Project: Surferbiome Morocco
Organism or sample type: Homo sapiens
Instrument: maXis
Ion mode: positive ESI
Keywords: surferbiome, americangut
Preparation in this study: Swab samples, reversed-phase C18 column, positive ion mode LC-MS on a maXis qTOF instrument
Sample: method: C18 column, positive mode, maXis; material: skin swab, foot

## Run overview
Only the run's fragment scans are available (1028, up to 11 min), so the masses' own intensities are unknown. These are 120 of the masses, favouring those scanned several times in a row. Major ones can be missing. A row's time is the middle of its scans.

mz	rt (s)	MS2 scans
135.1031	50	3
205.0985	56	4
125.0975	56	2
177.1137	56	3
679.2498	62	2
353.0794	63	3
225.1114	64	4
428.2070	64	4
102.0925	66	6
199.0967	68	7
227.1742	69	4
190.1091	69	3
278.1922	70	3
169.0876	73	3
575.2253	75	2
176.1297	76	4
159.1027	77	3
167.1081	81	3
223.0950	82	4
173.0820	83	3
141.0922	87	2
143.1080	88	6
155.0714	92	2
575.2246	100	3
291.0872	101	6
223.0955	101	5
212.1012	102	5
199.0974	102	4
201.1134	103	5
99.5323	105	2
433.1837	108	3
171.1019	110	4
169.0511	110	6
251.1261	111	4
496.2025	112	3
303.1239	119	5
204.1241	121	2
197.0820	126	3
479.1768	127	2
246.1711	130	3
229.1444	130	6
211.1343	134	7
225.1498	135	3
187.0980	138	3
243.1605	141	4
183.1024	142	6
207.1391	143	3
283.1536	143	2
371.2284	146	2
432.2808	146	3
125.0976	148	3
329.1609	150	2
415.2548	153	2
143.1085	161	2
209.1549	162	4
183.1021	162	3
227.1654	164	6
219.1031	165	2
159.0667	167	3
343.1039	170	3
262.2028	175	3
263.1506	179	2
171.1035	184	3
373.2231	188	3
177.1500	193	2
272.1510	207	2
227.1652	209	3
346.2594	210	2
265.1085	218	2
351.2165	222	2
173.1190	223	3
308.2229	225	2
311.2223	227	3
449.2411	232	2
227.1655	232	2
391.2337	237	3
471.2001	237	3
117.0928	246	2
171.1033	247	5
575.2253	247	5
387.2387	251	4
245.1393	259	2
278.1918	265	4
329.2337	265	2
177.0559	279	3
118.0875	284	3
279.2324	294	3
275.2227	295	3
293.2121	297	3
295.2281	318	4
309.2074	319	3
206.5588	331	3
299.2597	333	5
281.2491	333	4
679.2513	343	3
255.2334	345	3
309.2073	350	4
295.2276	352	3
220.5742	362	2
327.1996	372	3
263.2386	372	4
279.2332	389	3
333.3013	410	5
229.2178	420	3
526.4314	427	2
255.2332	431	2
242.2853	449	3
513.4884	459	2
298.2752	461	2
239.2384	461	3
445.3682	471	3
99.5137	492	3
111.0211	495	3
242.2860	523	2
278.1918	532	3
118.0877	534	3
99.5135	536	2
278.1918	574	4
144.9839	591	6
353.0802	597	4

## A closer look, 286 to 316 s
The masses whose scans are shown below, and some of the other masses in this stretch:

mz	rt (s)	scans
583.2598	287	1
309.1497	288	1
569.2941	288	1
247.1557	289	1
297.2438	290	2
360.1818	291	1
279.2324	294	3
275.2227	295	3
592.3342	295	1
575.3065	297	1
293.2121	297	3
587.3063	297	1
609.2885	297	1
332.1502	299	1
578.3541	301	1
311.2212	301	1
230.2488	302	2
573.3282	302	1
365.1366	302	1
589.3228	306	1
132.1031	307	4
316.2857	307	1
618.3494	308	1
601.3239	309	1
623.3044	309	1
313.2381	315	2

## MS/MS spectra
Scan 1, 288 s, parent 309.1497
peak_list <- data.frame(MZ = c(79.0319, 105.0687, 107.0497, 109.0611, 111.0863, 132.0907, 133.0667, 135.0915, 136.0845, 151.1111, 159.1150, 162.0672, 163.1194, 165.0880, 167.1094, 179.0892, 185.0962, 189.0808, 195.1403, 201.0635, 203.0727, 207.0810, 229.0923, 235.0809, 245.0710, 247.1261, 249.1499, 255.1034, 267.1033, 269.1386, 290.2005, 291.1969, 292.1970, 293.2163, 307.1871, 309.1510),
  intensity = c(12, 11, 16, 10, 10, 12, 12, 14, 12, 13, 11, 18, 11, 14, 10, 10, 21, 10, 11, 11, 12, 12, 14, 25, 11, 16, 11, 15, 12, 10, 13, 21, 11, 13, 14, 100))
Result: Composition C20H21O3+; not identified further. This scan alone may not settle the call.

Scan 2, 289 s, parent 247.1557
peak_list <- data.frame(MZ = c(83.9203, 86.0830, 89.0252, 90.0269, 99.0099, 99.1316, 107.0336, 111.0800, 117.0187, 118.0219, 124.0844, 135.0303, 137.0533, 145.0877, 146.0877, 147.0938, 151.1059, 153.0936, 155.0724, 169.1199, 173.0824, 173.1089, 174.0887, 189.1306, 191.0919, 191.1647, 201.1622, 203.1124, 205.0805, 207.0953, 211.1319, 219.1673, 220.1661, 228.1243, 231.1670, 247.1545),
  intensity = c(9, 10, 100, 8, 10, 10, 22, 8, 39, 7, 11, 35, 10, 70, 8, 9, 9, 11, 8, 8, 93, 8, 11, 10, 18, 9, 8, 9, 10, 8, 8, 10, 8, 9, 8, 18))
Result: Fragment formulas: 173.0824 C8H13O4+, 145.0877 C7H13O3+, 135.0303 C4H7O5+, 117.0187 C4H5O4+, 107.0336 C3H7O4+, 89.0252 C3H5O3+. Likely dibutyl (s)-malate, CCCCOC(=O)CC(O)C(=O)OCCCC (C12H22O5, [M+H]+).
Ranked candidates for C12H22O5 [M+H]+: dibutyl (s)-malate, CCCCOC(=O)CC(O)C(=O)OCCCC: 0.70; something else: 0.30

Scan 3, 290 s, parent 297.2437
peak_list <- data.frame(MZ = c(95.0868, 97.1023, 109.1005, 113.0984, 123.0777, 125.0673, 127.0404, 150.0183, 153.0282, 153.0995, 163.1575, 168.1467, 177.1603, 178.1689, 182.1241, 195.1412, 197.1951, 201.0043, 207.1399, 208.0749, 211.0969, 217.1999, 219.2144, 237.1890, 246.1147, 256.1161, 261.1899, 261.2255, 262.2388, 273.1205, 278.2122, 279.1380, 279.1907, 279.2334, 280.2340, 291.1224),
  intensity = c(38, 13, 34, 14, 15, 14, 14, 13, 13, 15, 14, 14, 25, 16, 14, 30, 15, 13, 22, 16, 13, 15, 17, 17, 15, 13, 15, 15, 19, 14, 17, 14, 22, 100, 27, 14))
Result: Fragments: 279.2334 C18H31O2+, 195.1412 C12H19O2+, 109.1005 C8H13+, 95.0868 C7H11+. Composition C18H33O3+; not identified further. Some main peaks are unassigned, so the spectrum may be mixed.

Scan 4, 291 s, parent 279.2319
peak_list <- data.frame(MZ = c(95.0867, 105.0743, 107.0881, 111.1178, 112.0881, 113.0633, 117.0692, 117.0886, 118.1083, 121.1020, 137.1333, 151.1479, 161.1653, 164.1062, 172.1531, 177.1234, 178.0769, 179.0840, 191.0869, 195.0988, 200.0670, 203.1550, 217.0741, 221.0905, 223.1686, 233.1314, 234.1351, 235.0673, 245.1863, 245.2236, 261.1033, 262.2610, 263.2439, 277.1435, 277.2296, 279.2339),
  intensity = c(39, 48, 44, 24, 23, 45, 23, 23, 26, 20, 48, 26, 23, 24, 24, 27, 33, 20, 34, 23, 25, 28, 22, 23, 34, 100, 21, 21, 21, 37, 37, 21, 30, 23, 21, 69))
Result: Tentative composition C18H31O2+. This scan alone may not settle the call. Some main peaks are unassigned, so the spectrum may be mixed.

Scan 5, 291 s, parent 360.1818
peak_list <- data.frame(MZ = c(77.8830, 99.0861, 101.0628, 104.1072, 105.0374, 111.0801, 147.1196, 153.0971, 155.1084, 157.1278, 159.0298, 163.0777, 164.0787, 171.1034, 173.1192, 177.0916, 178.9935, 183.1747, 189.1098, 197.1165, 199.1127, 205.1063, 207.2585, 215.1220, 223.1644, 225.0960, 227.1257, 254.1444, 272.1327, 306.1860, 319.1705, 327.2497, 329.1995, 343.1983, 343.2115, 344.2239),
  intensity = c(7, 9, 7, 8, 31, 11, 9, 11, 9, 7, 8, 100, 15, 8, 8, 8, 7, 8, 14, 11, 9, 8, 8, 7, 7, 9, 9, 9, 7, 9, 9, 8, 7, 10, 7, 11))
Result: Assigned ions: 199.1127 C14H15O+, 163.0777 C10H11O2+, 147.1196 C11H15+, 111.0801 C7H11O+. Tentative composition C20H26NO5+.

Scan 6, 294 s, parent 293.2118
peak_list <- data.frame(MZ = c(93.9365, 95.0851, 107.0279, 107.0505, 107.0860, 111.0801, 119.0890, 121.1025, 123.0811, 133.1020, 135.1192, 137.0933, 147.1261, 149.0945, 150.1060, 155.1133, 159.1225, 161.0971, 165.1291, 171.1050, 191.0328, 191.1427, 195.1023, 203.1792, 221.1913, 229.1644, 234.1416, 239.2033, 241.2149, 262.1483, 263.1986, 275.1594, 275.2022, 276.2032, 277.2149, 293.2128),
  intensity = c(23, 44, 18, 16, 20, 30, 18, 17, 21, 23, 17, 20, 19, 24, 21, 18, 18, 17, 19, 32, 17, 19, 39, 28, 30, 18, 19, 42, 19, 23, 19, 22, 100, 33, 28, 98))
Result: Fragment formulas: 275.2022 C18H27O2+, 95.0851 C7H11+. Tentative composition C18H29O3+.

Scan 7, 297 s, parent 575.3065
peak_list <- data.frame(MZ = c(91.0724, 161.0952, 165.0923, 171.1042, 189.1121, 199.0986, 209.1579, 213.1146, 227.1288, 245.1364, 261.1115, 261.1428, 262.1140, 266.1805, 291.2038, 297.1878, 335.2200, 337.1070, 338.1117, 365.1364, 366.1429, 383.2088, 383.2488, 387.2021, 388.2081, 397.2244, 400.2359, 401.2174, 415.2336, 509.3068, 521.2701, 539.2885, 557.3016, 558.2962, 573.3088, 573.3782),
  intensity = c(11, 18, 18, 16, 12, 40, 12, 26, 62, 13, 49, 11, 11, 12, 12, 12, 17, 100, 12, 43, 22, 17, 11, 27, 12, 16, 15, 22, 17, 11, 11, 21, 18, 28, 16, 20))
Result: Composition C28H47O12+; not identified further. This scan alone may not settle the call.

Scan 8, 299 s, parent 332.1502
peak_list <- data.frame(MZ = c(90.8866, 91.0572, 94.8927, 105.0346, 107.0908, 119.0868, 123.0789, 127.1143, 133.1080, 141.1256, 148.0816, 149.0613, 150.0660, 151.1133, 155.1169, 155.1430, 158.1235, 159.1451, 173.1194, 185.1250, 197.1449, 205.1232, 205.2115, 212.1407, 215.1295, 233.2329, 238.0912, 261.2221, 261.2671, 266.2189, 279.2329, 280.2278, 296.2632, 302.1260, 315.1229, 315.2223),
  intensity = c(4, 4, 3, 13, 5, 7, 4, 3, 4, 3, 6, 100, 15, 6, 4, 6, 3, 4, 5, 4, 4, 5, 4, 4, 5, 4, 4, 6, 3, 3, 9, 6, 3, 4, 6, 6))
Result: Assigned product ions: 149.0613 C9H9O2+, 119.0868 C9H11+, 105.0346 C7H5O+. Tentative composition C18H22NO5+.

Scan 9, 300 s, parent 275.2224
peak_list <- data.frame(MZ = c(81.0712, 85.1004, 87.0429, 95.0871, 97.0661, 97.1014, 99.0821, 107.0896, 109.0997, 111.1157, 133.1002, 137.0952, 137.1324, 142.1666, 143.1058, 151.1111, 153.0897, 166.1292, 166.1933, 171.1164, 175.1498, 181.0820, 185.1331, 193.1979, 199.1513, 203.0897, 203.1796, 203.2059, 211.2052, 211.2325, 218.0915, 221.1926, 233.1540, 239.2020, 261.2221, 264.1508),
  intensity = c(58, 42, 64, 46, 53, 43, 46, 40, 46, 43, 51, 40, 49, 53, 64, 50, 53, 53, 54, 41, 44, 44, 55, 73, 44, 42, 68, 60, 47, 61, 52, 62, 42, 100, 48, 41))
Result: Assigned ions: 239.2020 C15H27O2+, 203.1796 C15H23+, 193.1979 C14H25+. Tentative composition C15H31O4+.

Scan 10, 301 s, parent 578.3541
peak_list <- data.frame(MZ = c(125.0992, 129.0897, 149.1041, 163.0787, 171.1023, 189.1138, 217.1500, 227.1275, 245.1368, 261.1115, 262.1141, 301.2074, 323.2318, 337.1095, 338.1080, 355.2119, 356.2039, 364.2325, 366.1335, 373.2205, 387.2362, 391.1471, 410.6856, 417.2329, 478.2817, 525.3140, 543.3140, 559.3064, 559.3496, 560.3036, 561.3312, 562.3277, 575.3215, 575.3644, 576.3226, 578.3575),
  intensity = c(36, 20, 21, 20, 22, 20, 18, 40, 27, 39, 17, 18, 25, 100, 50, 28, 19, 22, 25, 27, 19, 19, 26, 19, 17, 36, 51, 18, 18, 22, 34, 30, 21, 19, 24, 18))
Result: Candidate ion formulas, none certain: C35H48NO6+ 0.08. Mass differences fit NH3 to 561.3312, H2O + NH3 to 543.3140.

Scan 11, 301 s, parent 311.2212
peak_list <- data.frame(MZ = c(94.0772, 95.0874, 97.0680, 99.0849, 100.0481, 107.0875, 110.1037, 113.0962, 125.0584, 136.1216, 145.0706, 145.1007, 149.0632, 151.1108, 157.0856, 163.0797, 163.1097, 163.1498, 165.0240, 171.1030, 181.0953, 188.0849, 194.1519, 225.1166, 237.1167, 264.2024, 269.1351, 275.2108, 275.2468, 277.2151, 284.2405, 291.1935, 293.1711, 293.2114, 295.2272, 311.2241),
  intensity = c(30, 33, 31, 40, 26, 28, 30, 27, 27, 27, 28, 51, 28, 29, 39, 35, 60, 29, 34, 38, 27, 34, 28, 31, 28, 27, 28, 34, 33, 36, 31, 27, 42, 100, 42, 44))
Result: Tentative composition C18H31O4+. This scan alone may not settle the call.

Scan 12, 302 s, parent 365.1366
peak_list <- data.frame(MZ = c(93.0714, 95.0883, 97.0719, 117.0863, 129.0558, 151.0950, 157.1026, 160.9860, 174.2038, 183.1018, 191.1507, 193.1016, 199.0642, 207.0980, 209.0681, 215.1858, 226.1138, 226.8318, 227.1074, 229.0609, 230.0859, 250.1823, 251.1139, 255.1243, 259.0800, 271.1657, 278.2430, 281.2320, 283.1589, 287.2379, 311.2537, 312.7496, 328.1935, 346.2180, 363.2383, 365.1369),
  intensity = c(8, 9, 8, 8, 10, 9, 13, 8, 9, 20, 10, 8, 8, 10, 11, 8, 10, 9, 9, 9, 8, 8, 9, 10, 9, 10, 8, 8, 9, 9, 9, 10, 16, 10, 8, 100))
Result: Tentative composition C20H22NaO5+. This ion alone may not settle the call.

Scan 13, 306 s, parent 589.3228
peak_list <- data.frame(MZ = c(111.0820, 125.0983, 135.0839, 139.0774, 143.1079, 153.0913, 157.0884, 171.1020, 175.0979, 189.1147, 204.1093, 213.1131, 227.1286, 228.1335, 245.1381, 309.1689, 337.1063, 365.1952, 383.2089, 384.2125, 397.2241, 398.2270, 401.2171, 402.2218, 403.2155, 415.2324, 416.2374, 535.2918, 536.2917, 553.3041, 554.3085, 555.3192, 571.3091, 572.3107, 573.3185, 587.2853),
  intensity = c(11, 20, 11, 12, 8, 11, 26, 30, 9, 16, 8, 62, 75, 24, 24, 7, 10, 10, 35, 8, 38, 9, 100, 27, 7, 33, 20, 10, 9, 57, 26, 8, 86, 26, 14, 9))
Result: Assigned product ions: 401.2171 C20H33O8+, 227.1286 C12H19O4+. Tentative composition C29H49O12+.

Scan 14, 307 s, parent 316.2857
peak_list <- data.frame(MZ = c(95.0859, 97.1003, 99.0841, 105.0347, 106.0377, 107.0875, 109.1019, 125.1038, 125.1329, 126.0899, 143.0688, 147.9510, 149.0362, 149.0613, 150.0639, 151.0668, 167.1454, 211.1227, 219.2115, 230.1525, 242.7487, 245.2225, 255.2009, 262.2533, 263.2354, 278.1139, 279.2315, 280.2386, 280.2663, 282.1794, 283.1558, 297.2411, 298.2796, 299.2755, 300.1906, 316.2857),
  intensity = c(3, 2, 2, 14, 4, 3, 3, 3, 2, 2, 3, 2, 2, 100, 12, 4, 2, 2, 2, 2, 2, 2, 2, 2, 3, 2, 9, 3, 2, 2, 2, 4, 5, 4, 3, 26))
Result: Tentative composition C18H38NO3+. The call may need more than this one scan. Some main peaks are unassigned, so the spectrum may be mixed.

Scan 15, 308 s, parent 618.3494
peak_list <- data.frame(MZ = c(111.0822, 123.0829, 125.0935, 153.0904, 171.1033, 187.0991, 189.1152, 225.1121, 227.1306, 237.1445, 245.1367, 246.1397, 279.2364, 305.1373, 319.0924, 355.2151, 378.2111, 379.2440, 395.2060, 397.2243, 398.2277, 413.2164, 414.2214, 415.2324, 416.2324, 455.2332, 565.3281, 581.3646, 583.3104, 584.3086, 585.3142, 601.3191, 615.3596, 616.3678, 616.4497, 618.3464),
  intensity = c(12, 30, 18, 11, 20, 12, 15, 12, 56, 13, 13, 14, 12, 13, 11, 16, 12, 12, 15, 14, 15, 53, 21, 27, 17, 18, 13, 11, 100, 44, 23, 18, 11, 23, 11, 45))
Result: Mass differences fit H2O + NH3 to 583.3104. By mass alone: 123.0829 C8H11O+.

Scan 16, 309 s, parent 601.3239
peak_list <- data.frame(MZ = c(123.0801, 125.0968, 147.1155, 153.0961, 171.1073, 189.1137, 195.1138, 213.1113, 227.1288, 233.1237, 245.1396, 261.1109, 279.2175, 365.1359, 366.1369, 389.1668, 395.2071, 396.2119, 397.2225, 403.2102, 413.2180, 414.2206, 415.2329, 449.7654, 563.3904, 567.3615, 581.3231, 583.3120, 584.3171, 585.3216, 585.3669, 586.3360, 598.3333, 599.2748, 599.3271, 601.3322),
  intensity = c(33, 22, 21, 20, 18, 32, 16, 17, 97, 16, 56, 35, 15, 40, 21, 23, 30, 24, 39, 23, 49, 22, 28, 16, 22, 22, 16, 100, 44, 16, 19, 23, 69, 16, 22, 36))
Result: Mass differences fit H2O to 583.3120, HF to 581.3231.

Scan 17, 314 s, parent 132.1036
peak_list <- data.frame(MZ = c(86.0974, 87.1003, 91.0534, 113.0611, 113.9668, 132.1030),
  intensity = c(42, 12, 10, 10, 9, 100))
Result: C6H14NO2+; most likely C6H13NO2 as [M+H]+. No structure assigned.

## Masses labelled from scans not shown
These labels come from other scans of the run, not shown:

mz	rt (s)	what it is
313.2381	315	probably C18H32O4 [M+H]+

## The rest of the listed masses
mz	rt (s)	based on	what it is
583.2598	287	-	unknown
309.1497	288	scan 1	probably C20H21O3+
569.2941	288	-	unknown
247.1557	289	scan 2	likely dibutyl (s)-malate, C12H22O5 [M+H]+, usually a lab contaminant
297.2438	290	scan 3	probably C18H33O3+ (the spectrum may be mixed)
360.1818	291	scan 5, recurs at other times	tentatively C20H26NO5+ (perhaps background, or a peak's tail)
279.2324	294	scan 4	tentatively C18H31O2+ (the spectrum may be mixed)
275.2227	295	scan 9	tentatively C15H31O4+
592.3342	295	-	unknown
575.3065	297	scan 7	probably C28H47O12+
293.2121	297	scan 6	tentatively C18H29O3+
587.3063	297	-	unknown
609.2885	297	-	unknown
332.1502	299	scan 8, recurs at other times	tentatively C18H22NO5+ (perhaps background, or a peak's tail)
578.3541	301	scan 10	unknown
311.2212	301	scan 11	tentatively C18H31O4+
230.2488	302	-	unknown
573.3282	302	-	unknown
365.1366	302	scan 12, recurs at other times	tentatively C20H22NaO5+ (perhaps background, or a peak's tail)
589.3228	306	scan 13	tentatively C29H49O12+
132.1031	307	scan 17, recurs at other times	probably C6H13NO2 [M+H]+ (perhaps background, or a peak's tail)
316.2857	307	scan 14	tentatively C18H38NO3+ (the spectrum may be mixed)
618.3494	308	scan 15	unknown
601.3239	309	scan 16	unknown
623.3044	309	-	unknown